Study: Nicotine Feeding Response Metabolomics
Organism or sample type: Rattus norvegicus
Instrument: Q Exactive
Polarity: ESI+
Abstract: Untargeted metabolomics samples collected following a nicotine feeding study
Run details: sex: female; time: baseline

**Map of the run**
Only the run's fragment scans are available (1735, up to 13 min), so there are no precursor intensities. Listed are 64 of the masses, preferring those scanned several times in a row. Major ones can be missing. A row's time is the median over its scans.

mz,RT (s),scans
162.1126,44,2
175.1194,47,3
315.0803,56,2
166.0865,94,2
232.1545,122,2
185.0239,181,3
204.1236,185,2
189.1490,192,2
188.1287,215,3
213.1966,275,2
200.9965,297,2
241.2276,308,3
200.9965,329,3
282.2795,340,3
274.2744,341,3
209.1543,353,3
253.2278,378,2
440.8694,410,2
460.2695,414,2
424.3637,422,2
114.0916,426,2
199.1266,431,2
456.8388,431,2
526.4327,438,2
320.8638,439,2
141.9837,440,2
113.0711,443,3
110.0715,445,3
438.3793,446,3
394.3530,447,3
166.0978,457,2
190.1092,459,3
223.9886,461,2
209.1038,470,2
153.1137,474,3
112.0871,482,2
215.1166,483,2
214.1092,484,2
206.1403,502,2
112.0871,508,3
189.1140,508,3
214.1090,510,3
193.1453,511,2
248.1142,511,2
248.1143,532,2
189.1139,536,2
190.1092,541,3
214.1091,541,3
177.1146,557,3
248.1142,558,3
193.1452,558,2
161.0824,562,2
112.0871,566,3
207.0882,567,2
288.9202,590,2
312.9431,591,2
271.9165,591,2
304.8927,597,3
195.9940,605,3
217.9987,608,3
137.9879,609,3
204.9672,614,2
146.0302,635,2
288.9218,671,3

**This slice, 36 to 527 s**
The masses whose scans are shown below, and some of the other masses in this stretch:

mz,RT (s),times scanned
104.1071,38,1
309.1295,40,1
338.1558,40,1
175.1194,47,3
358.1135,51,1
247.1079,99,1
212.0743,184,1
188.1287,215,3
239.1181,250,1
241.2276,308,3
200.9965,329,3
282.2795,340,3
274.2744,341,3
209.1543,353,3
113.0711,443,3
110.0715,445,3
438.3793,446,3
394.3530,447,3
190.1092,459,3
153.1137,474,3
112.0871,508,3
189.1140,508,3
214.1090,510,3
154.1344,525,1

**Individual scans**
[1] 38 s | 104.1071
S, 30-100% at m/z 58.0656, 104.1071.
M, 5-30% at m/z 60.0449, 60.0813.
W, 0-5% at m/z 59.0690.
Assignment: The ion is C5H14NO+. Confidence 1.00. Likely class: Organonitrogen compounds.
Peak formulas, by exact mass:
  58.0656 C3H8N+
  60.0449 C2H6NO+
  60.0813 C3H10N+
  104.1071 C5H14NO+ (precursor)

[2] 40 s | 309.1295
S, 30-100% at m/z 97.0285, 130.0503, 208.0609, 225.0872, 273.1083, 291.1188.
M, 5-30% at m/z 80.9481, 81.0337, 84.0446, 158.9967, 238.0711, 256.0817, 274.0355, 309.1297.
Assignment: C11H21N2O8+; most likely C11H20N2O8 as [M+H]+. No structure assigned. Confidence 0.97. Likely class: Carboxylic acids and derivatives.
Peak formulas, by exact mass:
  81.0337 C5H5O+
  84.0446 C4H6NO+
  97.0285 C5H5O2+
  130.0503 C5H8NO3+
  208.0609 C10H10NO4+
  225.0872 C10H13N2O4+
  238.0711 C11H12NO5+
  256.0817 C11H14NO6+
  273.1083 C11H17N2O6+
  291.1188 C11H19N2O7+
  309.1297 C11H21N2O8+ (precursor)
Ranked candidates for C11H20N2O8 [M+H]+:
  NC(=O)CCC(NCC(=O)C(O)C(O)C(O)CO)C(=O)O 45%
  NC(=O)CCC(NC(C=O)C(O)C(O)C(O)CO)C(=O)O (in silico) 3%
  other 52%

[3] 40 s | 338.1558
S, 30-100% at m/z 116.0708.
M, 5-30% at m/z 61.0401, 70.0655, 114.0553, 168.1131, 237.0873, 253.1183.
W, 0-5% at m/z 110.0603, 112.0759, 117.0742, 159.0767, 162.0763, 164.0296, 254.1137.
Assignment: C12H24N3O8+; most likely C12H23N3O8 as [M+H]+. No structure assigned. Confidence 0.76.
Peak formulas, by exact mass:
  70.0655 C4H8N+
  114.0553 C5H8NO2+
  116.0708 C5H10NO2+
  159.0767 C6H11N2O3+
  164.0296 C3H6N3O5+
  168.1131 C8H14N3O+
  237.0873 C11H13N2O4+
  254.1137 C11H16N3O4+

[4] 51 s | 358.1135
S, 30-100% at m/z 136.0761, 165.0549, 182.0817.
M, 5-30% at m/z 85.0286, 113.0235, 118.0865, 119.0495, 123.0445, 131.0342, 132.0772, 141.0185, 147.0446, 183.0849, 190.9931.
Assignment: C15H20NO9+; most likely C15H19NO9 as [M+H]+. No structure assigned. Confidence 0.98. Likely class: Carboxylic acids and derivatives.
Peak formulas, by exact mass:
  85.0286 C4H5O2+
  113.0235 C5H5O3+
  118.0865 C5H12NO2+
  119.0495 C8H7O+
  123.0445 C7H7O2+
  131.0342 C5H7O4+
  136.0761 C8H10NO+
  141.0185 C6H5O4+
  147.0446 C9H7O2+
  165.0549 C9H9O3+
  182.0817 C9H12NO3+
Ranked candidates for C15H19NO9 [M+H]+:
  NC(Cc1ccc(OC2OC(C(=O)O)C(O)C(O)C2O)cc1)C(=O)O (in silico) 7%
  O=C(O)C(Cc1ccc(O)cc1)NC1OC(C(=O)O)C(O)C(O)C1O (in silico) 6%
  other 87%

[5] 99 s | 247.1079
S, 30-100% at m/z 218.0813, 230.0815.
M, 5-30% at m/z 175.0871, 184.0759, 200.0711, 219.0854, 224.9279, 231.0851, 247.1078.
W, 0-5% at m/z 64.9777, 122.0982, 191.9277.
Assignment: C13H15N2O3+; most likely C13H14N2O3 as [M+H]+. No structure assigned. Confidence 0.99. Likely class: Harmala alkaloids.
Peak formulas, by exact mass:
  175.0871 C10H11N2O+
  184.0759 C12H10NO+
  200.0711 C12H10NO2+
  218.0813 C12H12NO3+
  230.0815 C13H12NO3+
  247.1078 C13H15N2O3+ (precursor)
Ranked candidates for C13H14N2O3 [M+H]+:
  CC1(C(=O)O)NCCc2c1[nH]c1ccc(O)cc21 41%
  O=C(O)CC1NCCc2c1[nH]c1ccc(O)cc21 (in silico) 3%
  other 56%

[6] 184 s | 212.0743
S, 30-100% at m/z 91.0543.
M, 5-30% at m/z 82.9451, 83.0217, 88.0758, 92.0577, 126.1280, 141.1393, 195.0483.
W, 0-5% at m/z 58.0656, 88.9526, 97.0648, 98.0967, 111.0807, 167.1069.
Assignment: C10H14NO2S+; most likely C10H13NO2S as [M+H]+. No structure assigned. Confidence 0.94.
Peak formulas, by exact mass:
  88.0758 C4H10NO+
  91.0543 C7H7+
  97.0648 C6H9O+
  111.0807 C7H11O+
  195.0483 C10H11O2S+
Ranked candidates for C10H13NO2S [M+H]+:
  S-Benzyl-cysteine, NC(CSCc1ccccc1)C(=O)O 39%
  2-(benzylamino)-3-sulfanylpropanoic acid, O=C(O)C(CS)NCc1ccccc1 30%
  other 31%

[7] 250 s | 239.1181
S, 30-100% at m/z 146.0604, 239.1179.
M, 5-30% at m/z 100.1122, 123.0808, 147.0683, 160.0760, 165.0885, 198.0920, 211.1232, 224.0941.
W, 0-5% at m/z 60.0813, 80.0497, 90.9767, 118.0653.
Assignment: C15H15N2O+; most likely C15H14N2O as [M+H]+. No structure assigned. Confidence 0.88.
Peak formulas, by exact mass:
  80.0497 C5H6N+
  118.0653 C8H8N+
  123.0808 C8H11O+
  146.0604 C9H8NO+
  147.0683 C9H9NO+•
  160.0760 C10H10NO+
  198.0920 C13H12NO+
  211.1232 C14H15N2+
  224.0941 C14H12N2O+•
  239.1179 C15H15N2O+ (precursor)
Ranked candidates for C15H14N2O [M+H]+:
  1-methyl-3-(pyridin-4-ylmethyl)-3H-indol-2-one, CN1C(=O)C(Cc2ccncc2)c2ccccc21 10%
  1-methyl-3-(pyridin-3-ylmethyl)-3H-indol-2-one, CN1C(=O)C(Cc2cccnc2)c2ccccc21 3%
  other 87%

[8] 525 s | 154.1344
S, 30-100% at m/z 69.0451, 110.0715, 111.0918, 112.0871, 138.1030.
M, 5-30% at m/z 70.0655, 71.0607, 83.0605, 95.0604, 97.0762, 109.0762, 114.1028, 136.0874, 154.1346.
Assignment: C8H16N3+; most likely C8H15N3 as [M+H]+. No structure assigned. Confidence 0.84.
Peak formulas, by exact mass:
  69.0451 C3H5N2+
  70.0655 C4H8N+
  71.0607 C3H7N2+
  83.0605 C4H7N2+
  95.0604 C5H7N2+
  97.0762 C5H9N2+
  109.0762 C6H9N2+
  110.0715 C5H8N3+
  111.0918 C6H11N2+
  112.0871 C5H10N3+
  114.1028 C5H12N3+
  138.1030 C7H12N3+
  154.1346 C8H16N3+ (precursor)

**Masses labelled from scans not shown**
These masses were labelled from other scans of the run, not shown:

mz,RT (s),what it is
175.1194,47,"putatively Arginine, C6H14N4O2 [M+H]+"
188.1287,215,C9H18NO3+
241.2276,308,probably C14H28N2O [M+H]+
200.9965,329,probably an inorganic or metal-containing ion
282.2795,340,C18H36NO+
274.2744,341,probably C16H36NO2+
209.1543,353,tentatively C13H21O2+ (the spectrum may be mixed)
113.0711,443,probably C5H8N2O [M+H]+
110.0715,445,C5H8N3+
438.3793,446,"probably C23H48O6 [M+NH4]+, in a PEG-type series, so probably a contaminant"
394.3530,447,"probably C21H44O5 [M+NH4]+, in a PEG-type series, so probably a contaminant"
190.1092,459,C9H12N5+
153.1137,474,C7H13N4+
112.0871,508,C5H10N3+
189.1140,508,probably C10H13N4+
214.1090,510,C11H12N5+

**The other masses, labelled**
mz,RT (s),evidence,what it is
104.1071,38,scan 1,C5H14NO+
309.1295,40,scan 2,probably C11H20N2O8 [M+H]+
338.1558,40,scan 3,probably C12H23N3O8 [M+H]+
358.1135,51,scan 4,probably C15H19NO9 [M+H]+
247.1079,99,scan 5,probably C13H14N2O3 [M+H]+
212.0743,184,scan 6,probably C10H13NO2S [M+H]+
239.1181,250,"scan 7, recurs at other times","probably C15H14N2O [M+H]+ (perhaps background, or a peak's tail)"
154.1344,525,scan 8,probably C8H15N3 [M+H]+